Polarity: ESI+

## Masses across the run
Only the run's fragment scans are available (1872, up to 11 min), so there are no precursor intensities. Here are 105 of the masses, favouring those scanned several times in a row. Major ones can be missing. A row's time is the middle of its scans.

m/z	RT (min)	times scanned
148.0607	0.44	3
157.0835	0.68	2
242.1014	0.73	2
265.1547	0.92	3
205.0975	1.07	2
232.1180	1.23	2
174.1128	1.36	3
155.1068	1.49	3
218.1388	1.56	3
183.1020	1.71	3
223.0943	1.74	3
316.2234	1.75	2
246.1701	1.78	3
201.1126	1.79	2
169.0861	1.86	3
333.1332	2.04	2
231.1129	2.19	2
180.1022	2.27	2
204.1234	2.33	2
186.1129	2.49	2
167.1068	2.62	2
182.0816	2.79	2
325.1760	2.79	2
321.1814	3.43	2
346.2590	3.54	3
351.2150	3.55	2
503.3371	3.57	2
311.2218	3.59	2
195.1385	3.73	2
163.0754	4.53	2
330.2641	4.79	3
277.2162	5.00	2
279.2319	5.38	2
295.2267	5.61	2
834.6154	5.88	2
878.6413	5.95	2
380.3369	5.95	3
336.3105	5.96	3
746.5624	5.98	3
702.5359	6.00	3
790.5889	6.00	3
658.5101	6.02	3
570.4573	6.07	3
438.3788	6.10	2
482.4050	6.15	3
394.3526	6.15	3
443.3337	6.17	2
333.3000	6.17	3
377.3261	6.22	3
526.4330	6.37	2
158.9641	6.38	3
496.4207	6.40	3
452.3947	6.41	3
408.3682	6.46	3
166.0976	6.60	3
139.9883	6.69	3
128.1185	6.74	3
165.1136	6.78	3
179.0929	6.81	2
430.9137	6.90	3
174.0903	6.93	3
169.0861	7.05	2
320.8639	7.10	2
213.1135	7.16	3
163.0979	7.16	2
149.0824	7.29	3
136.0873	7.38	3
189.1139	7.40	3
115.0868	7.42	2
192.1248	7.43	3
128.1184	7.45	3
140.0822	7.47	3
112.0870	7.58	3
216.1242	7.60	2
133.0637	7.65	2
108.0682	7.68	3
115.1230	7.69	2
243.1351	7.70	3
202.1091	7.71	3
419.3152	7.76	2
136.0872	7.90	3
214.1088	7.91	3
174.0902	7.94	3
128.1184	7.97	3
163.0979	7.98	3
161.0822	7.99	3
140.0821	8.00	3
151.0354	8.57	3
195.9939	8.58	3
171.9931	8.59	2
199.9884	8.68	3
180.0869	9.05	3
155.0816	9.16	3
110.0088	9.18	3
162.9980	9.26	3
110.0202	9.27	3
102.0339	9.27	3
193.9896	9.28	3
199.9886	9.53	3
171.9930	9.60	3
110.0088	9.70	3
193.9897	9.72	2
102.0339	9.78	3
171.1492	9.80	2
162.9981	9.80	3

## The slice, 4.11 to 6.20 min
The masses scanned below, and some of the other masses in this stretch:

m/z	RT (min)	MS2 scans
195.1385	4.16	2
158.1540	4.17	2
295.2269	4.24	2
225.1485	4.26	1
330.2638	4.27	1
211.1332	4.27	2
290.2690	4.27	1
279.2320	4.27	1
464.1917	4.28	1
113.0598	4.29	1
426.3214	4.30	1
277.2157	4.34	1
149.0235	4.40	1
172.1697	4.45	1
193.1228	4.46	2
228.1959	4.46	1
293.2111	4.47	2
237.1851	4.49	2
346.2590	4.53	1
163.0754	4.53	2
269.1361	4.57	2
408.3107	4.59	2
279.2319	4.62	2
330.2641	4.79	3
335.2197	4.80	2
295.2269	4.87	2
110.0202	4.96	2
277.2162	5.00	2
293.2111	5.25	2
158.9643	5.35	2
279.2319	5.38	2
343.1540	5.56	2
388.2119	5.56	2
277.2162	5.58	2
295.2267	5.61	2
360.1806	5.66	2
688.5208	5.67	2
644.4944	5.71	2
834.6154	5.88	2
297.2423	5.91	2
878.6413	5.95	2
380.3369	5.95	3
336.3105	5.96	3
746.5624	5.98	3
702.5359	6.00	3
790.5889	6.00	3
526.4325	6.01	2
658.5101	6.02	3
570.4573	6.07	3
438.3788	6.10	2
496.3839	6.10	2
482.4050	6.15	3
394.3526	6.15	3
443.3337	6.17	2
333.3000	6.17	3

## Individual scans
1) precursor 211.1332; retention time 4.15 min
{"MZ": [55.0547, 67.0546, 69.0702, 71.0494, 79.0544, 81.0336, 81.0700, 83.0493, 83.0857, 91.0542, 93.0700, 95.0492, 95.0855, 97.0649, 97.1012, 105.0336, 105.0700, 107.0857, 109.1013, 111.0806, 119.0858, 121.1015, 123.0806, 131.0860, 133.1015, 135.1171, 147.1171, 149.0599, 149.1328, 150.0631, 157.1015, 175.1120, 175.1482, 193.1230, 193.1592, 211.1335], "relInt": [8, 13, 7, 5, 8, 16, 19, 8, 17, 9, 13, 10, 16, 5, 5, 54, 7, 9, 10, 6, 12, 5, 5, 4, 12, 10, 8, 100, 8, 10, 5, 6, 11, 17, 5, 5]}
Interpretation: The ion is C12H19O3+. (p = 1.00).
Peak formulas, by exact mass:
- 55.0547 C4H7+ (loss of C8H12O3)
- 67.0546 C5H7+ (loss of C7H12O3)
- 69.0702 C5H9+ (loss of C7H10O3)
- 71.0494 C4H7O+ (loss of C8H12O2)
- 79.0544 C6H7+ (loss of C6H12O3)
- 81.0336 C5H5O+ (loss of C7H14O2)
- 81.0700 C6H9+ (loss of C6H10O3)
- 83.0493 C5H7O+ (loss of C7H12O2)
- 83.0857 C6H11+ (loss of C6H8O3)
- 91.0542 C7H7+ (loss of C5H12O3)
- 93.0700 C7H9+ (loss of C5H10O3)
- 95.0492 C6H7O+ (loss of C6H12O2)
- 95.0855 C7H11+ (loss of C5H8O3)
- 97.0649 C6H9O+ (loss of C6H10O2)
- 97.1012 C7H13+ (loss of C5H6O3)
- 105.0336 C7H5O+
- 105.0700 C8H9+ (loss of C4H10O3)
- 107.0857 C8H11+ (loss of C4H8O3)
- 109.1013 C8H13+ (loss of C4H6O3)
- 111.0806 C7H11O+ (loss of C5H8O2)
- 119.0858 C9H11+ (loss of C3H8O3)
- 121.1015 C9H13+ (loss of C3H6O3)
- 123.0806 C8H11O+ (loss of C4H8O2)
- 131.0860 C10H11+
- 133.1015 C10H13+ (loss of C2H6O3)
- 135.1171 C10H15+ (loss of C2H4O3)
- 147.1171 C11H15+ (loss of CH2O2 + H2O)
- 149.0599 C9H9O2+
- 149.1328 C11H17+ (loss of CH2O3)
- 157.1015 C12H13+ (loss of 3 H2O)
- 175.1120 C12H15O+ (loss of 2 H2O)
- 193.1230 C12H17O2+ (loss of H2O)
- 211.1335 C12H19O3+ precursor

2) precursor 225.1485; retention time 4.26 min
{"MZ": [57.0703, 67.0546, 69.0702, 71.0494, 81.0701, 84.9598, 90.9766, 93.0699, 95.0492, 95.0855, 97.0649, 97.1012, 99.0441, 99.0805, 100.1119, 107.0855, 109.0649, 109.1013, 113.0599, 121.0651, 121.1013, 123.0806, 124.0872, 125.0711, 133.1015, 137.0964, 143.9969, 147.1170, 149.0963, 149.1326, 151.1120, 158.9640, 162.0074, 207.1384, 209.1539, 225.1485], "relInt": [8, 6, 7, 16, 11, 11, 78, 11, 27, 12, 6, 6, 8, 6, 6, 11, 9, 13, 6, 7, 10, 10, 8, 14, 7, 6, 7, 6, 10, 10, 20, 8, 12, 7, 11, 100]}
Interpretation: C13H21O3+; most likely C13H20O3 as [M+H]+. No structure assigned. (p = 0.93).
Peak formulas, by exact mass:
- 57.0703 C4H9+ (loss of C9H12O3)
- 67.0546 C5H7+ (loss of C8H14O3)
- 69.0702 C5H9+ (loss of C8H12O3)
- 71.0494 C4H7O+ (loss of C9H14O2)
- 81.0701 C6H9+ (loss of C7H12O3)
- 93.0699 C7H9+ (loss of C6H12O3)
- 95.0492 C6H7O+ (loss of C7H14O2)
- 95.0855 C7H11+ (loss of C6H10O3)
- 97.0649 C6H9O+ (loss of C7H12O2)
- 97.1012 C7H13+ (loss of C6H8O3)
- 99.0441 C5H7O2+ (loss of C8H14O)
- 99.0805 C6H11O+ (loss of C7H10O2)
- 107.0855 C8H11+ (loss of C5H10O3)
- 109.0649 C7H9O+ (loss of C6H12O2)
- 109.1013 C8H13+ (loss of C5H8O3)
- 113.0599 C6H9O2+ (loss of C7H12O)
- 121.0651 C8H9O+ (loss of C5H12O2)
- 121.1013 C9H13+ (loss of C4H8O3)
- 123.0806 C8H11O+ (loss of C5H10O2)
- 133.1015 C10H13+ (loss of C3H8O3)
- 137.0964 C9H13O+ (loss of C4H8O2)
- 147.1170 C11H15+ (loss of C2H6O3)
- 149.0963 C10H13O+ (loss of C3H8O2)
- 149.1326 C11H17+ (loss of C2H4O3)
- 151.1120 C10H15O+ (loss of C3H6O2)
- 207.1384 C13H19O2+ (loss of H2O)
- 225.1485 C13H21O3+ precursor

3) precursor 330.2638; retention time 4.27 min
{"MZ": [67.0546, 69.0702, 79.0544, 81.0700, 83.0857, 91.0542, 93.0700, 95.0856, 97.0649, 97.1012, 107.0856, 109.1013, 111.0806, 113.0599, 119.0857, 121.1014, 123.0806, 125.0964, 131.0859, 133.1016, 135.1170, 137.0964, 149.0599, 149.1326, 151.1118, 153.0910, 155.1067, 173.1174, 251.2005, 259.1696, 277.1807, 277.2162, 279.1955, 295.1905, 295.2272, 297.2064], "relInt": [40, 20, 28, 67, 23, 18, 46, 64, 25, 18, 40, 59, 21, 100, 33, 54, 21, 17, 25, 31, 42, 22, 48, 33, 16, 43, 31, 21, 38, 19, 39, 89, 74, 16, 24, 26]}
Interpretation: C18H36NO4+; most likely C18H32O4 as [M+NH4]+. No structure assigned. (p = 0.92).
Peak formulas, by exact mass:
- 67.0546 C5H7+
- 69.0702 C5H9+
- 79.0544 C6H7+
- 81.0700 C6H9+
- 83.0857 C6H11+
- 91.0542 C7H7+
- 93.0700 C7H9+
- 95.0856 C7H11+
- 97.0649 C6H9O+
- 97.1012 C7H13+
- 107.0856 C8H11+
- 109.1013 C8H13+
- 111.0806 C7H11O+
- 113.0599 C6H9O2+
- 119.0857 C9H11+
- 121.1014 C9H13+
- 123.0806 C8H11O+
- 125.0964 C8H13O+
- 131.0859 C10H11+
- 133.1016 C10H13+
- 135.1170 C10H15+
- 137.0964 C9H13O+
- 149.0599 C9H9O2+
- 149.1326 C11H17+
- 151.1118 C10H15O+
- 153.0910 C9H13O2+
- 155.1067 C9H15O2+ (loss of C9H21NO2)
- 173.1174 C9H17O3+ (loss of C9H19NO)
- 251.2005 C16H27O2+
- 277.2162 C18H29O2+ (loss of 2 H2O + NH3)
- 295.2272 C18H31O3+ (loss of H2O + NH3)

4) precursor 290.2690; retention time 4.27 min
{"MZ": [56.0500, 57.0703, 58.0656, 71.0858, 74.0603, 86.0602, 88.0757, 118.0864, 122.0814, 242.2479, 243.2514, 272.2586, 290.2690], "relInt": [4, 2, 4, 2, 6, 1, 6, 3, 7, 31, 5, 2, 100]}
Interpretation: The ion is C16H36NO3+. (p = 0.99).
Peak formulas, by exact mass:
- 56.0500 C3H6N+
- 57.0703 C4H9+
- 58.0656 C3H8N+
- 71.0858 C5H11+
- 74.0603 C3H8NO+
- 86.0602 C4H8NO+
- 88.0757 C4H10NO+
- 118.0864 C5H12NO2+ (loss of C11H24O)
- 122.0814 C4H12NO3+ (loss of C12H24)
- 242.2479 C15H32NO+ (loss of CH4O2)
- 272.2586 C16H34NO2+ (loss of H2O)
- 290.2690 C16H36NO3+ precursor

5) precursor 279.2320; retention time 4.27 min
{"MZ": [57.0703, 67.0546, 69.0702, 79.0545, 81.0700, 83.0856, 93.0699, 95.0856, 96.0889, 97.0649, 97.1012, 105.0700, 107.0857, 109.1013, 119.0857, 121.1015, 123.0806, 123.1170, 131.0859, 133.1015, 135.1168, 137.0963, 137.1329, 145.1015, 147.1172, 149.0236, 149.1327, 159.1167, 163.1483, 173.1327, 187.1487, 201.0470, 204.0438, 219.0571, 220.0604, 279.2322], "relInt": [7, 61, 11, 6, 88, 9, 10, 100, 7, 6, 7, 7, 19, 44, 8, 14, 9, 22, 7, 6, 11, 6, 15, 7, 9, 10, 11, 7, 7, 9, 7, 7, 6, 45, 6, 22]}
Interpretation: The ion is C18H31O2+. (p = 1.00).
Peak formulas, by exact mass:
- 57.0703 C4H9+
- 67.0546 C5H7+
- 69.0702 C5H9+
- 79.0545 C6H7+
- 81.0700 C6H9+ (loss of C12H22O2)
- 83.0856 C6H11+ (loss of C12H20O2)
- 93.0699 C7H9+ (loss of C11H22O2)
- 95.0856 C7H11+ (loss of C11H20O2)
- 97.0649 C6H9O+ (loss of C12H22O)
- 97.1012 C7H13+ (loss of C11H18O2)
- 105.0700 C8H9+ (loss of C10H22O2)
- 107.0857 C8H11+ (loss of C10H20O2)
- 109.1013 C8H13+ (loss of C10H18O2)
- 119.0857 C9H11+ (loss of C9H20O2)
- 121.1015 C9H13+ (loss of C9H18O2)
- 123.0806 C8H11O+ (loss of C10H20O)
- 123.1170 C9H15+ (loss of C9H16O2)
- 131.0859 C10H11+
- 133.1015 C10H13+ (loss of C8H18O2)
- 135.1168 C10H15+ (loss of C8H16O2)
- 137.0963 C9H13O+ (loss of C9H18O)
- 137.1329 C10H17+ (loss of C8H14O2)
- 145.1015 C11H13+
- 147.1172 C11H15+ (loss of C7H16O2)
- 149.1327 C11H17+ (loss of C7H14O2)
- 163.1483 C12H19+ (loss of C6H12O2)
- 279.2322 C18H31O2+ precursor

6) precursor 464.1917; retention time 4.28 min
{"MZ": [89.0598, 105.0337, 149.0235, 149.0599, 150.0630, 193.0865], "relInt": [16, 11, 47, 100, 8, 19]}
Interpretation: C23H30NO9+; most likely C23H26O9 as [M+NH4]+. No structure assigned. (p = 0.97). Class: Benzene and substituted derivatives.
Peak formulas, by exact mass:
- 89.0598 C4H9O2+
- 105.0337 C7H5O+
- 149.0235 C8H5O3+
- 149.0599 C9H9O2+
- 193.0865 C11H13O3+
Candidates for C23H26O9 [M+NH4]+, with the chance of each:
- O=C(OCCOCCOC(=O)c1ccccc1C(=O)OCCOCCO)c1ccccc1 (in silico) 0.23
- none of these 0.77

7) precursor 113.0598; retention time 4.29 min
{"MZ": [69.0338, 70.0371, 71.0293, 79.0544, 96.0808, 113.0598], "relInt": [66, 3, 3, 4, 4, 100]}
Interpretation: The ion is C6H9O2+. (p = 1.00).
Peak formulas, by exact mass:
- 69.0338 C4H5O+ (loss of C2H4O)
- 113.0598 C6H9O2+ precursor
Candidates for C6H10O3 [M+H-H2O]+, with the chance of each:
- (Hydroxyethyl)methacrylate, C=C(C)C(=O)OCCO 0.38
- none of these 0.62

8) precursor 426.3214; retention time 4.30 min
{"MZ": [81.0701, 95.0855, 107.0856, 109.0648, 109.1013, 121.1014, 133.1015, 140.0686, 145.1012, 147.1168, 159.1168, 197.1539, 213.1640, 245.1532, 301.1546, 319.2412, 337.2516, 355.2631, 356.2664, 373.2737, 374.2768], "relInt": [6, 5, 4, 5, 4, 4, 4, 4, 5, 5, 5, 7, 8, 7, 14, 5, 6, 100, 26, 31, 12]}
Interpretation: [M+NH4]+ of C24H40O5. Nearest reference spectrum cholic acid, CC(CCC(=O)O)C1CCC2C3C(O)CC4CC(O)CCC4(C)C3CC(O)C12C; the fit is partial, so an isomer is as likely.
Peak formulas, by exact mass:
- 81.0701 C6H9+
- 95.0855 C7H11+
- 107.0856 C8H11+
- 121.1014 C9H13+
- 133.1015 C10H13+
- 145.1012 C11H13+
- 147.1168 C11H15+
- 159.1168 C12H15+
- 213.1640 C16H21+
- 355.2631 C24H35O2+
- 373.2737 C24H37O3+ (loss of 2 H2O + NH3)

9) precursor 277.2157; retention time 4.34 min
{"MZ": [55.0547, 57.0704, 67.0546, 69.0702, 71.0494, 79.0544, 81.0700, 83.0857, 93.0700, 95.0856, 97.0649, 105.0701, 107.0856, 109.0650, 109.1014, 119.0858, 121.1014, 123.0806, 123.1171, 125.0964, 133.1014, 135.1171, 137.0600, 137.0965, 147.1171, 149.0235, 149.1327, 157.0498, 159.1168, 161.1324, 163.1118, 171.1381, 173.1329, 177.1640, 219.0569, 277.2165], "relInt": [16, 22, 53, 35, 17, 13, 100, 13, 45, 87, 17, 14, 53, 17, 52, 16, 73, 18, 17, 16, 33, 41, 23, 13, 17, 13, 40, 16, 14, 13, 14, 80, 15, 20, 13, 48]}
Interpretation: Comes out with scan 3, and the two masses fit one molecule, C18H32O4, as [M+NH4]+ there and [M+H-2H2O]+ here. That would make the ion C18H29O2+.
Peak formulas, by exact mass:
- 55.0547 C4H7+
- 57.0704 C4H9+
- 67.0546 C5H7+
- 69.0702 C5H9+
- 71.0494 C4H7O+
- 79.0544 C6H7+ (loss of C12H22O2)
- 81.0700 C6H9+ (loss of C12H20O2)
- 83.0857 C6H11+ (loss of C12H18O2)
- 93.0700 C7H9+ (loss of C11H20O2)
- 95.0856 C7H11+ (loss of C11H18O2)
- 97.0649 C6H9O+ (loss of C12H20O)
- 105.0701 C8H9+ (loss of C10H20O2)
- 107.0856 C8H11+ (loss of C10H18O2)
- 109.0650 C7H9O+ (loss of C11H20O)
- 109.1014 C8H13+ (loss of C10H16O2)
- 119.0858 C9H11+ (loss of C9H18O2)
- 121.1014 C9H13+ (loss of C9H16O2)
- 123.0806 C8H11O+ (loss of C10H18O)
- 123.1171 C9H15+ (loss of C9H14O2)
- 125.0964 C8H13O+ (loss of C10H16O)
- 133.1014 C10H13+ (loss of C8H16O2)
- 135.1171 C10H15+ (loss of C8H14O2)
- 137.0600 C8H9O2+ (loss of C10H20)
- 137.0965 C9H13O+ (loss of C9H16O)
- 147.1171 C11H15+ (loss of C7H14O2)
- 149.1327 C11H17+ (loss of C7H12O2)
- 159.1168 C12H15+ (loss of C6H14O2)
- 161.1324 C12H17+ (loss of C6H12O2)
- 163.1118 C11H15O+ (loss of C7H14O)
- 171.1381 C10H19O2+ (loss of C8H10)
- 173.1329 C13H17+ (loss of C5H12O2)
- 177.1640 C13H21+ (loss of C5H8O2)
- 277.2165 C18H29O2+ precursor

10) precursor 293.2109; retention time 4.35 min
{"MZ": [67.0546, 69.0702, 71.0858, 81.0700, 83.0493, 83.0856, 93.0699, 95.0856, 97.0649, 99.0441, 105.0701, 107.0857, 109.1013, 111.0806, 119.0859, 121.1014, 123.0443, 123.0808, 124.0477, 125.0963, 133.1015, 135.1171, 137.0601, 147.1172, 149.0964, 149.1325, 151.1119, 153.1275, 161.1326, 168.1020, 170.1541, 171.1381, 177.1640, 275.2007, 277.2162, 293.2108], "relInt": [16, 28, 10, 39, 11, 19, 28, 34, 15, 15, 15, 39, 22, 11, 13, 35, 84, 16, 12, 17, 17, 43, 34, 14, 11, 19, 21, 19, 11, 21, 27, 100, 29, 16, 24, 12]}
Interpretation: The ion is C18H29O3+. (p = 1.00).
Peak formulas, by exact mass:
- 67.0546 C5H7+
- 69.0702 C5H9+
- 71.0858 C5H11+
- 81.0700 C6H9+
- 83.0493 C5H7O+
- 83.0856 C6H11+
- 93.0699 C7H9+
- 95.0856 C7H11+ (loss of C11H18O3)
- 97.0649 C6H9O+ (loss of C12H20O2)
- 99.0441 C5H7O2+ (loss of C13H22O)
- 105.0701 C8H9+ (loss of C10H20O3)
- 107.0857 C8H11+ (loss of C10H18O3)
- 109.1013 C8H13+ (loss of C10H16O3)
- 111.0806 C7H11O+ (loss of C11H18O2)
- 119.0859 C9H11+ (loss of C9H18O3)
- 121.1014 C9H13+ (loss of C9H16O3)
- 123.0443 C7H7O2+ (loss of C11H22O)
- 123.0808 C8H11O+ (loss of C10H18O2)
- 125.0963 C8H13O+ (loss of C10H16O2)
- 133.1015 C10H13+ (loss of C8H16O3)
- 135.1171 C10H15+ (loss of C8H14O3)
- 137.0601 C8H9O2+ (loss of C10H20O)
- 147.1172 C11H15+ (loss of C7H14O3)
- 149.0964 C10H13O+ (loss of C8H16O2)
- 149.1325 C11H17+ (loss of C7H12O3)
- 151.1119 C10H15O+ (loss of C8H14O2)
- 153.1275 C10H17O+ (loss of C8H12O2)
- 161.1326 C12H17+ (loss of C6H12O3)
- 171.1381 C10H19O2+ (loss of C8H10O)
- 177.1640 C13H21+ (loss of C5H8O3)
- 275.2007 C18H27O2+ (loss of H2O)
- 293.2108 C18H29O3+ precursor

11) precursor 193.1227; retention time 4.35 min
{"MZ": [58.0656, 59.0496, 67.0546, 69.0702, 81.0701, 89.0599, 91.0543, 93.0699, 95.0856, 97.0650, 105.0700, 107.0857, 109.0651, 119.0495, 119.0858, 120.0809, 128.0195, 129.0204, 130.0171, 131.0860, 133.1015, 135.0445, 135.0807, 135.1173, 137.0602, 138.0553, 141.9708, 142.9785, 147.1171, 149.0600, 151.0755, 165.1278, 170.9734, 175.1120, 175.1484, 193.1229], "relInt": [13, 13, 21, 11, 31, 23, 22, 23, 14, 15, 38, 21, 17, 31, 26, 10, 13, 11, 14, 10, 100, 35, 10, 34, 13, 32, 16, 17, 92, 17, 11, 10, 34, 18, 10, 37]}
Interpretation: The ion is C12H17O2+. (p = 1.00).
Peak formulas, by exact mass:
- 59.0496 C3H7O+ (loss of C9H10O)
- 67.0546 C5H7+ (loss of C7H10O2)
- 69.0702 C5H9+ (loss of C7H8O2)
- 81.0701 C6H9+ (loss of C6H8O2)
- 91.0543 C7H7+ (loss of C5H10O2)
- 93.0699 C7H9+ (loss of C5H8O2)
- 95.0856 C7H11+ (loss of C5H6O2)
- 97.0650 C6H9O+ (loss of C6H8O)
- 105.0700 C8H9+ (loss of C4H8O2)
- 107.0857 C8H11+ (loss of C4H6O2)
- 109.0651 C7H9O+ (loss of C5H8O)
- 119.0495 C8H7O+ (loss of C4H10O)
- 119.0858 C9H11+ (loss of C3H6O2)
- 131.0860 C10H11+ (loss of C2H6O2)
- 133.1015 C10H13+ (loss of C2H4O2)
- 135.0445 C8H7O2+ (loss of C4H10)
- 135.0807 C9H11O+ (loss of C3H6O)
- 135.1173 C10H15+ (loss of C2H2O2)
- 137.0602 C8H9O2+ (loss of C4H8)
- 147.1171 C11H15+ (loss of CH2O2)
- 149.0600 C9H9O2+ (loss of C3H8)
- 151.0755 C9H11O2+ (loss of C3H6)
- 165.1278 C11H17O+ (loss of CO)
- 175.1120 C12H15O+ (loss of H2O)
- 193.1229 C12H17O2+ precursor

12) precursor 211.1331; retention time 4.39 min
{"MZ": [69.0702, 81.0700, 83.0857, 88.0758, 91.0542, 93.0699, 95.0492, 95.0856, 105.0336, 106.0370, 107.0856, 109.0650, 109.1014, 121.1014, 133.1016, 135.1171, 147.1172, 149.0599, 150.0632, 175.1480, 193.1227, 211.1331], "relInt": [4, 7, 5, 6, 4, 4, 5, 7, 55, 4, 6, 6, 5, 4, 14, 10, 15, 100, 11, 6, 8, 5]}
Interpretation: The ion is C12H19O3+. (p = 1.00).
Peak formulas, by exact mass:
- 69.0702 C5H9+ (loss of C7H10O3)
- 81.0700 C6H9+ (loss of C6H10O3)
- 83.0857 C6H11+ (loss of C6H8O3)
- 91.0542 C7H7+ (loss of C5H12O3)
- 93.0699 C7H9+ (loss of C5H10O3)
- 95.0492 C6H7O+ (loss of C6H12O2)
- 95.0856 C7H11+ (loss of C5H8O3)
- 105.0336 C7H5O+
- 107.0856 C8H11+ (loss of C4H8O3)
- 109.0650 C7H9O+ (loss of C5H10O2)
- 109.1014 C8H13+ (loss of C4H6O3)
- 121.1014 C9H13+ (loss of C3H6O3)
- 133.1016 C10H13+ (loss of C2H6O3)
- 135.1171 C10H15+ (loss of C2H4O3)
- 147.1172 C11H15+ (loss of CH2O2 + H2O)
- 149.0599 C9H9O2+
- 193.1227 C12H17O2+ (loss of H2O)
- 211.1331 C12H19O3+ precursor

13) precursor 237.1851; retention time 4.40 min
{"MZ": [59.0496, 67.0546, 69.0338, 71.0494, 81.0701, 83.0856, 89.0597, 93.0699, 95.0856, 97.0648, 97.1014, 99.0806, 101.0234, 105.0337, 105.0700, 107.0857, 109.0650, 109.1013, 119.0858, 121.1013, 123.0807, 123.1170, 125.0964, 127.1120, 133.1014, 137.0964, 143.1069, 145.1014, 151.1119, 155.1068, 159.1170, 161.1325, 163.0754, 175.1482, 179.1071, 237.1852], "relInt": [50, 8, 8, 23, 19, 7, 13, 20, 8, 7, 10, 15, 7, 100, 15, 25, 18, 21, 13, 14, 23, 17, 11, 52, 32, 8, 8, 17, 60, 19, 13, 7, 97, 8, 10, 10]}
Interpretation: C15H25O2+; most likely C15H24O2 as [M+H]+. No structure assigned. (p = 0.94).
Peak formulas, by exact mass:
- 59.0496 C3H7O+ (loss of C12H18O)
- 67.0546 C5H7+ (loss of C10H18O2)
- 69.0338 C4H5O+ (loss of C11H20O)
- 71.0494 C4H7O+ (loss of C11H18O)
- 81.0701 C6H9+ (loss of C9H16O2)
- 83.0856 C6H11+ (loss of C9H14O2)
- 93.0699 C7H9+ (loss of C8H16O2)
- 95.0856 C7H11+ (loss of C8H14O2)
- 97.0648 C6H9O+ (loss of C9H16O)
- 97.1014 C7H13+ (loss of C8H12O2)
- 99.0806 C6H11O+ (loss of C9H14O)
- 105.0337 C7H5O+
- 105.0700 C8H9+ (loss of C7H16O2)
- 107.0857 C8H11+ (loss of C7H14O2)
- 109.0650 C7H9O+ (loss of C8H16O)
- 109.1013 C8H13+ (loss of C7H12O2)
- 119.0858 C9H11+ (loss of C6H14O2)
- 121.1013 C9H13+ (loss of C6H12O2)
- 123.0807 C8H11O+ (loss of C7H14O)
- 123.1170 C9H15+ (loss of C6H10O2)
- 125.0964 C8H13O+ (loss of C7H12O)
- 127.1120 C8H15O+ (loss of C7H10O)
- 133.1014 C10H13+ (loss of C5H12O2)
- 137.0964 C9H13O+ (loss of C6H12O)
- 143.1069 C8H15O2+ (loss of C7H10)
- 151.1119 C10H15O+ (loss of C5H10O)
- 155.1068 C9H15O2+ (loss of C6H10)
- 159.1170 C12H15+
- 161.1325 C12H17+ (loss of C3H8O2)
- 175.1482 C13H19+ (loss of C2H6O2)
- 179.1071 C11H15O2+ (loss of C4H10)
- 237.1852 C15H25O2+ precursor

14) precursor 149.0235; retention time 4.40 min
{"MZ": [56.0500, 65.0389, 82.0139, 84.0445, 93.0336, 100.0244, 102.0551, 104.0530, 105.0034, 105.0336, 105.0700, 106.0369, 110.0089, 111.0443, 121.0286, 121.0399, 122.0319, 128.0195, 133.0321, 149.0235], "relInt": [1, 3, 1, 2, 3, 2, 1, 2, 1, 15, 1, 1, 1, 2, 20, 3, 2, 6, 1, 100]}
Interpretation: The ion is C8H5O3+. (p = 1.00).
Peak formulas, by exact mass:
- 65.0389 C5H5+ (loss of C3O3)
- 93.0336 C6H5O+ (loss of C2O2)
- 105.0336 C7H5O+ (loss of CO2)
- 121.0286 C7H5O2+ (loss of CO)
- 149.0235 C8H5O3+ precursor

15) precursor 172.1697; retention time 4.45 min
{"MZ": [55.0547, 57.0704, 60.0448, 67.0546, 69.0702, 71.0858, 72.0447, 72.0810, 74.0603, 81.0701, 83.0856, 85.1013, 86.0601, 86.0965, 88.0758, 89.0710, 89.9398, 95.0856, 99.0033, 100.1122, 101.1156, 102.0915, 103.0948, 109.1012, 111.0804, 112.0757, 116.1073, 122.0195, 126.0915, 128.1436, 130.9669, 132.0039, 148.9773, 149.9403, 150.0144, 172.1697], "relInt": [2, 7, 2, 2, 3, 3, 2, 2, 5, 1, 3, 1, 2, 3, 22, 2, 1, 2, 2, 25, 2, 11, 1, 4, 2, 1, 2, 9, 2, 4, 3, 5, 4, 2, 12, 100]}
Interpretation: C10H22NO+; most likely C10H21NO as [M+H]+. No structure assigned. (p = 0.95).
Peak formulas, by exact mass:
- 55.0547 C4H7+ (loss of C6H15NO)
- 57.0704 C4H9+ (loss of C6H13NO)
- 60.0448 C2H6NO+ (loss of C8H16)
- 67.0546 C5H7+
- 69.0702 C5H9+ (loss of C5H13NO)
- 71.0858 C5H11+ (loss of C5H11NO)
- 72.0447 C3H6NO+ (loss of C7H16)
- 72.0810 C4H10N+ (loss of C6H12O)
- 74.0603 C3H8NO+ (loss of C7H14)
- 81.0701 C6H9+
- 83.0856 C6H11+ (loss of C4H11NO)
- 85.1013 C6H13+ (loss of C4H9NO)
- 86.0601 C4H8NO+ (loss of C6H14)
- 86.0965 C5H12N+ (loss of C5H10O)
- 88.0758 C4H10NO+ (loss of C6H12)
- 95.0856 C7H11+
- 100.1122 C6H14N+ (loss of C4H8O)
- 102.0915 C5H12NO+ (loss of C5H10)
- 109.1012 C8H13+
- 116.1073 C6H14NO+ (loss of C4H8)
- 128.1436 C8H18N+ (loss of C2H4O)
- 172.1697 C10H22NO+ precursor
Candidates for C10H21NO [M+H]+, with the chance of each:
- N,N-Dimethyloctanamide, CCCCCCCC(=O)N(C)C 0.08
- N-pentylpentanamide, CCCCCNC(=O)CCCC 0.05
- Decanamide, CCCCCCCCCC(N)=O 0.05
- none of these 0.82

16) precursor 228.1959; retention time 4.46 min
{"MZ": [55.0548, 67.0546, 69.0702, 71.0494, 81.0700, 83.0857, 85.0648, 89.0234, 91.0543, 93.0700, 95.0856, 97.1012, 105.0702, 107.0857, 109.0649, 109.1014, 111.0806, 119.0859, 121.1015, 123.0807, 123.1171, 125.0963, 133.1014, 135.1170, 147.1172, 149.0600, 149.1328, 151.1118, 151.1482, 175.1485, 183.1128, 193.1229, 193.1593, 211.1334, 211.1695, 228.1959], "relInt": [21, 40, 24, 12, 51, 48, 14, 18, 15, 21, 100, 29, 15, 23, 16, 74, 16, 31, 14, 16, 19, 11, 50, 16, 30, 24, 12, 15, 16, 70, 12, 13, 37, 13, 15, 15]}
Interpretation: The ion is C13H26NO2+. (p = 1.00).
Peak formulas, by exact mass:
- 55.0548 C4H7+ (loss of C9H19NO2)
- 67.0546 C5H7+ (loss of C8H19NO2)
- 69.0702 C5H9+ (loss of C8H17NO2)
- 71.0494 C4H7O+ (loss of C9H19NO)
- 81.0700 C6H9+ (loss of C7H17NO2)
- 83.0857 C6H11+ (loss of C7H15NO2)
- 85.0648 C5H9O+ (loss of C8H17NO)
- 91.0543 C7H7+
- 93.0700 C7H9+
- 95.0856 C7H11+ (loss of C6H15NO2)
- 97.1012 C7H13+ (loss of C6H13NO2)
- 105.0702 C8H9+
- 107.0857 C8H11+
- 109.0649 C7H9O+
- 109.1014 C8H13+ (loss of C5H13NO2)
- 111.0806 C7H11O+ (loss of C6H15NO)
- 119.0859 C9H11+
- 121.1015 C9H13+
- 123.0807 C8H11O+
- 123.1171 C9H15+ (loss of C4H11NO2)
- 125.0963 C8H13O+ (loss of C5H13NO)
- 133.1014 C10H13+
- 135.1170 C10H15+
- 147.1172 C11H15+
- 149.1328 C11H17+
- 151.1118 C10H15O+
- 151.1482 C11H19+ (loss of C2H7NO2)
- 175.1485 C13H19+ (loss of 2 H2O + NH3)
- 193.1593 C13H21O+ (loss of H2O + NH3)
- 211.1695 C13H23O2+ (loss of NH3)
- 228.1959 C13H26NO2+ precursor

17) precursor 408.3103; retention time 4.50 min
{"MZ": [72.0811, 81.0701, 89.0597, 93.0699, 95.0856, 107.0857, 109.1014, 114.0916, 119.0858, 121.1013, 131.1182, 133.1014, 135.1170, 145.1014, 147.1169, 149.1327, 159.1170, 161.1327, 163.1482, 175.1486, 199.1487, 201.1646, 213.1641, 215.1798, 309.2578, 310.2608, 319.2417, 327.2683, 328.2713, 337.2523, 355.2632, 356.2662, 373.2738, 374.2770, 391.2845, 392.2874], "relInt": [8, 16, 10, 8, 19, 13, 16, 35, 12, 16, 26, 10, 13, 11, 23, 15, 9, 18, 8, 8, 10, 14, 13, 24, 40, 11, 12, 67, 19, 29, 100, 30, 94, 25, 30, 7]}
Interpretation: The ion is C24H42NO4+. (p = 1.00).
Peak formulas, by exact mass:
- 81.0701 C6H9+
- 93.0699 C7H9+
- 95.0856 C7H11+
- 107.0857 C8H11+
- 109.1014 C8H13+
- 119.0858 C9H11+
- 121.1013 C9H13+
- 133.1014 C10H13+
- 135.1170 C10H15+
- 145.1014 C11H13+
- 147.1169 C11H15+
- 149.1327 C11H17+
- 159.1170 C12H15+
- 161.1327 C12H17+
- 163.1482 C12H19+
- 175.1486 C13H19+
- 199.1487 C15H19+
- 201.1646 C15H21+
- 213.1641 C16H21+
- 215.1798 C16H23+ (loss of C8H19NO4)
- 309.2578 C23H33+
- 319.2417 C24H31+
- 327.2683 C23H35O+
- 337.2523 C24H33O+
- 355.2632 C24H35O2+ (loss of 2 H2O + NH3)
- 373.2738 C24H37O3+ (loss of H2O + NH3)
- 391.2845 C24H39O4+ (loss of NH3)

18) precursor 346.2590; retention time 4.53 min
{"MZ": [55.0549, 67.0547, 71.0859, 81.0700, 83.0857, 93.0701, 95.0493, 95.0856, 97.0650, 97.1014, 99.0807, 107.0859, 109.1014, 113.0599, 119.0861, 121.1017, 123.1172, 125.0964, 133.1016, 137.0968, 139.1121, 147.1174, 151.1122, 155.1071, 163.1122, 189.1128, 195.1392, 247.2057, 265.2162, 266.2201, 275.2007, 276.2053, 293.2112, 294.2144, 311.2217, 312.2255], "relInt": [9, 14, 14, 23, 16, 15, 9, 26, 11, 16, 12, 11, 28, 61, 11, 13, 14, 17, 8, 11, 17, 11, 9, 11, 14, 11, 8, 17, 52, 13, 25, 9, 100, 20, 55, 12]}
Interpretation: C18H36NO5+; most likely C18H32O5 as [M+NH4]+. No structure assigned. (p = 0.95).
Peak formulas, by exact mass:
- 55.0549 C4H7+
- 67.0547 C5H7+
- 71.0859 C5H11+
- 81.0700 C6H9+
- 83.0857 C6H11+
- 93.0701 C7H9+
- 95.0493 C6H7O+
- 95.0856 C7H11+
- 97.0650 C6H9O+
- 97.1014 C7H13+
- 99.0807 C6H11O+
- 107.0859 C8H11+
- 109.1014 C8H13+
- 113.0599 C6H9O2+
- 119.0861 C9H11+
- 121.1017 C9H13+
- 123.1172 C9H15+
- 125.0964 C8H13O+
- 133.1016 C10H13+
- 137.0968 C9H13O+
- 139.1121 C9H15O+
- 147.1174 C11H15+
- 151.1122 C10H15O+
- 155.1071 C9H15O2+ (loss of C9H21NO3)
- 163.1122 C11H15O+
- 189.1128 C9H17O4+ (loss of C9H19NO)
- 247.2057 C17H27O+
- 265.2162 C17H29O2+
- 275.2007 C18H27O2+
- 293.2112 C18H29O3+ (loss of 2 H2O + NH3)
- 311.2217 C18H31O4+ (loss of H2O + NH3)

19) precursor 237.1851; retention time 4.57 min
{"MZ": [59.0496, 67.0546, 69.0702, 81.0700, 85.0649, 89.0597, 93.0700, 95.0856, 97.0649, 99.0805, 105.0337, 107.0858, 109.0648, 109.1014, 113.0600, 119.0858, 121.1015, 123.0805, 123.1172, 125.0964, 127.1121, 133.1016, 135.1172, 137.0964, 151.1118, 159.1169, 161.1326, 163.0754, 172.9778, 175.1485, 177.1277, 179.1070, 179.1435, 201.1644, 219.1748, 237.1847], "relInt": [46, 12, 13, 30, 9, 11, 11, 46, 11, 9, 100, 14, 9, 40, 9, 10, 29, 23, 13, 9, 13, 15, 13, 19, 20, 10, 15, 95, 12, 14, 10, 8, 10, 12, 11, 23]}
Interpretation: The ion is C15H25O2+. (p = 1.00).
Peak formulas, by exact mass:
- 59.0496 C3H7O+ (loss of C12H18O)
- 67.0546 C5H7+ (loss of C10H18O2)
- 69.0702 C5H9+ (loss of C10H16O2)
- 81.0700 C6H9+ (loss of C9H16O2)
- 85.0649 C5H9O+ (loss of C10H16O)
- 93.0700 C7H9+ (loss of C8H16O2)
- 95.0856 C7H11+ (loss of C8H14O2)
- 97.0649 C6H9O+ (loss of C9H16O)
- 99.0805 C6H11O+ (loss of C9H14O)
- 105.0337 C7H5O+
- 107.0858 C8H11+ (loss of C7H14O2)
- 109.0648 C7H9O+ (loss of C8H16O)
- 109.1014 C8H13+ (loss of C7H12O2)
- 113.0600 C6H9O2+ (loss of C9H16)
- 119.0858 C9H11+ (loss of C6H14O2)
- 121.1015 C9H13+ (loss of C6H12O2)
- 123.0805 C8H11O+ (loss of C7H14O)
- 123.1172 C9H15+ (loss of C6H10O2)
- 125.0964 C8H13O+ (loss of C7H12O)
- 127.1121 C8H15O+ (loss of C7H10O)
- 133.1016 C10H13+ (loss of C5H12O2)
- 135.1172 C10H15+ (loss of C5H10O2)
- 137.0964 C9H13O+ (loss of C6H12O)
- 151.1118 C10H15O+ (loss of C5H10O)
- 159.1169 C12H15+
- 161.1326 C12H17+ (loss of C3H8O2)
- 175.1485 C13H19+ (loss of C2H6O2)
- 177.1277 C12H17O+ (loss of C3H8O)
- 179.1070 C11H15O2+ (loss of C4H10)
- 179.1435 C12H19O+ (loss of C3H6O)
- 201.1644 C15H21+ (loss of 2 H2O)
- 219.1748 C15H23O+ (loss of H2O)
- 237.1847 C15H25O2+ precursor

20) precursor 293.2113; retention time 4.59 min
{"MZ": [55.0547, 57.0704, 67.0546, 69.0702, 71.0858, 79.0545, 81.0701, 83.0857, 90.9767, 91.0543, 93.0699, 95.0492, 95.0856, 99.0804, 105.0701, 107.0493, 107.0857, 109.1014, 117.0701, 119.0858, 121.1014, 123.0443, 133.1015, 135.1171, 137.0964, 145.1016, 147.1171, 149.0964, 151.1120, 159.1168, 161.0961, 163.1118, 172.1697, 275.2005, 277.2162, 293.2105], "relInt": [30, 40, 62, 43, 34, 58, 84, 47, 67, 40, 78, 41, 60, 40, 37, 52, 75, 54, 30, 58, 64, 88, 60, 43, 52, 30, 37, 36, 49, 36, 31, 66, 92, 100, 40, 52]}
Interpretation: Appears at about the same time as scan 18, and the two masses fit one molecule, C18H32O5, as [M+NH4]+ there and [M+H-2H2O]+ here. The ion is then C18H29O3+.
Peak formulas, by exact mass:
- 55.0547 C4H7+
- 57.0704 C4H9+
- 67.0546 C5H7+
- 69.0702 C5H9+
- 71.0858 C5H11+
- 79.0545 C6H7+
- 81.0701 C6H9+
- 83.0857 C6H11+
- 91.0543 C7H7+
- 93.0699 C7H9+
- 95.0492 C6H7O+ (loss of C12H22O2)
- 95.0856 C7H11+ (loss of C11H18O3)
- 99.0804 C6H11O+ (loss of C12H18O2)
- 105.0701 C8H9+ (loss of C10H20O3)
- 107.0493 C7H7O+ (loss of C11H22O2)
- 107.0857 C8H11+ (loss of C10H18O3)
- 109.1014 C8H13+ (loss of C10H16O3)
- 117.0701 C9H9+ (loss of C9H20O3)
- 119.0858 C9H11+ (loss of C9H18O3)
- 121.1014 C9H13+ (loss of C9H16O3)
- 123.0443 C7H7O2+ (loss of C11H22O)
- 133.1015 C10H13+ (loss of C8H16O3)
- 135.1171 C10H15+ (loss of C8H14O3)
- 137.0964 C9H13O+ (loss of C9H16O2)
- 145.1016 C11H13+ (loss of C7H16O3)
- 147.1171 C11H15+ (loss of C7H14O3)
- 149.0964 C10H13O+ (loss of C8H16O2)
- 151.1120 C10H15O+ (loss of C8H14O2)
- 159.1168 C12H15+ (loss of C6H14O3)
- 161.0961 C11H13O+ (loss of C7H16O2)
- 163.1118 C11H15O+ (loss of C7H14O2)
- 275.2005 C18H27O2+ (loss of H2O)
- 293.2105 C18H29O3+ precursor

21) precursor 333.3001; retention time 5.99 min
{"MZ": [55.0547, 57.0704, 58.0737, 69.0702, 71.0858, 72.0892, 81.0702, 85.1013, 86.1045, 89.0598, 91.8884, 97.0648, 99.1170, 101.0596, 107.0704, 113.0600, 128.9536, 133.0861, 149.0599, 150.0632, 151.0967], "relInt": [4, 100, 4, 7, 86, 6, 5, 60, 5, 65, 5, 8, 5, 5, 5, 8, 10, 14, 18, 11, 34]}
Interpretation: Tentatively 2-[2-(2-tridecoxyethoxy)ethoxy]ethanol, CCCCCCCCCCCCCOCCOCCOCCO or a related isomer (C19H40O4, [M+H]+). (p = 0.62).
Peak formulas, by exact mass:
- 55.0547 C4H7+
- 57.0704 C4H9+
- 69.0702 C5H9+
- 71.0858 C5H11+
- 81.0702 C6H9+
- 85.1013 C6H13+
- 97.0648 C6H9O+
- 99.1170 C7H15+
- 101.0596 C5H9O2+
- 107.0704 C4H11O3+
- 113.0600 C6H9O2+
- 151.0967 C6H15O4+ (loss of C13H26)

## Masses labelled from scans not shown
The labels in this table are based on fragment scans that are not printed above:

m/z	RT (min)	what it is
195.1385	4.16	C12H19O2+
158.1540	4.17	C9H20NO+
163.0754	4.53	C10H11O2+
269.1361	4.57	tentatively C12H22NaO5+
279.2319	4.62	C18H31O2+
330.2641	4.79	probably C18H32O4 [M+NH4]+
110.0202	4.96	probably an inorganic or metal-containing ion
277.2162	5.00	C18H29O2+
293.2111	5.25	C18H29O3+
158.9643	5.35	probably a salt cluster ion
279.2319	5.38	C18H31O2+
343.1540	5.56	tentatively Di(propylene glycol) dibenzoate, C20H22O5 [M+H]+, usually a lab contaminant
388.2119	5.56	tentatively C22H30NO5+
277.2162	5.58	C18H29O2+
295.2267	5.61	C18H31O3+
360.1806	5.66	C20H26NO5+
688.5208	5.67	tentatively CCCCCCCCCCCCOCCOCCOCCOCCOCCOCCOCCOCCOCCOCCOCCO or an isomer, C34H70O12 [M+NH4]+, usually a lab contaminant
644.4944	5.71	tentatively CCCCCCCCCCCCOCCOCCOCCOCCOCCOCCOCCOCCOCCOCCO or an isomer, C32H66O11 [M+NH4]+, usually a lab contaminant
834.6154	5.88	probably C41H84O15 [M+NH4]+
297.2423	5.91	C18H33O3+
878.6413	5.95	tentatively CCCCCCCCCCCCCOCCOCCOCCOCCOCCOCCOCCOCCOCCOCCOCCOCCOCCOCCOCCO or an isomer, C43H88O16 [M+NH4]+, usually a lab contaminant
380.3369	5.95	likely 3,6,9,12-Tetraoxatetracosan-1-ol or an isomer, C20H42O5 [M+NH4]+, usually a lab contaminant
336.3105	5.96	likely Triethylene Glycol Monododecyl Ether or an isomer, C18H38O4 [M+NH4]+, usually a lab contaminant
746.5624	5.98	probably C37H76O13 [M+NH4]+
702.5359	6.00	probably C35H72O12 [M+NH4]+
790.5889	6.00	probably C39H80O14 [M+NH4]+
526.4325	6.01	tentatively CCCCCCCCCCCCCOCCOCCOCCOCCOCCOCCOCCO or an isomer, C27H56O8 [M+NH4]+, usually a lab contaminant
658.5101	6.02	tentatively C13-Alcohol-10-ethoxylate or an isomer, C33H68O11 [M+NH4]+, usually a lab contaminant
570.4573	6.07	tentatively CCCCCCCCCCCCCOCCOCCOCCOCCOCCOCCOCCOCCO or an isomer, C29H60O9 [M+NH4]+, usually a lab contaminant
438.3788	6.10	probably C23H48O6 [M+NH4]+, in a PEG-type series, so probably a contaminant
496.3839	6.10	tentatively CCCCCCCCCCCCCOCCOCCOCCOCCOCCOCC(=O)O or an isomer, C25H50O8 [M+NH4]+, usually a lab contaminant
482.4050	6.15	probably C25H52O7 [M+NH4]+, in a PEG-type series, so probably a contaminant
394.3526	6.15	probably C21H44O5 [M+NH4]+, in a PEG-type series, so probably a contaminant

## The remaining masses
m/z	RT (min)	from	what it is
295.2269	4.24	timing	probably [M+H-H2O]+ of the molecule that gives 330.2638 (C18H32O4)
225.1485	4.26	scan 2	probably C13H20O3 [M+H]+
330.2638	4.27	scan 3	probably C18H32O4 [M+NH4]+
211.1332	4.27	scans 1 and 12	C12H19O3+
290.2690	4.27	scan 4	C16H36NO3+
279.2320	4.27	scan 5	C18H31O2+
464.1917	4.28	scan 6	probably C23H26O9 [M+NH4]+
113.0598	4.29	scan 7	C6H9O2+
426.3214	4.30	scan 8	tentatively cholic acid or an isomer, C24H40O5 [M+NH4]+
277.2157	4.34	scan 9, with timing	probably [M+H-2H2O]+ of the molecule that gives 330.2638 (C18H32O4)
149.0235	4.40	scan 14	C8H5O3+
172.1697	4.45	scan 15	probably C10H21NO [M+H]+
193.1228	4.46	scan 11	C12H17O2+
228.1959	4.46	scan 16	C13H26NO2+
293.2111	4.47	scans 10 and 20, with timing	probably [M+H-2H2O]+ of the molecule that gives 346.2590 (C18H32O5)
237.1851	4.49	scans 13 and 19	probably C15H24O2 [M+H]+
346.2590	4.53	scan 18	probably C18H32O5 [M+NH4]+
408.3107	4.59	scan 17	C24H42NO4+
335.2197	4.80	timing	probably [M+Na]+ of the molecule that gives 330.2641 (C18H32O4)
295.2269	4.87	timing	probably [M+H-H2O]+ of the molecule that gives 330.2641 (C18H32O4)
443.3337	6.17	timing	probably [M+Na]+ of the molecule that gives 438.3788 (C23H48O6), in a PEG-type series, so probably a contaminant
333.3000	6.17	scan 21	tentatively 2-[2-(2-tridecoxyethoxy)ethoxy]ethanol or an isomer, C19H40O4 [M+H]+, usually a lab contaminant

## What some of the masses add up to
- At 4.27 min, 3 masses probably come from one molecule, C18H32O4: 330.2638 [M+NH4]+, 295.2269 [M+H-H2O]+ and 277.2157 [M+H-2H2O]+.
- At 4.53 min, 2 masses probably come from one molecule, C18H32O5: 346.2590 [M+NH4]+ and 293.2111 [M+H-2H2O]+.
- At 4.79 min, 3 masses probably come from one molecule, C18H32O4: 330.2641 [M+NH4]+, 335.2197 [M+Na]+ and 295.2269 [M+H-H2O]+.
- At 6.10 min, 2 masses probably come from one molecule, C23H48O6, in a PEG-type series, so probably a contaminant: 438.3788 [M+NH4]+ and 443.3337 [M+Na]+.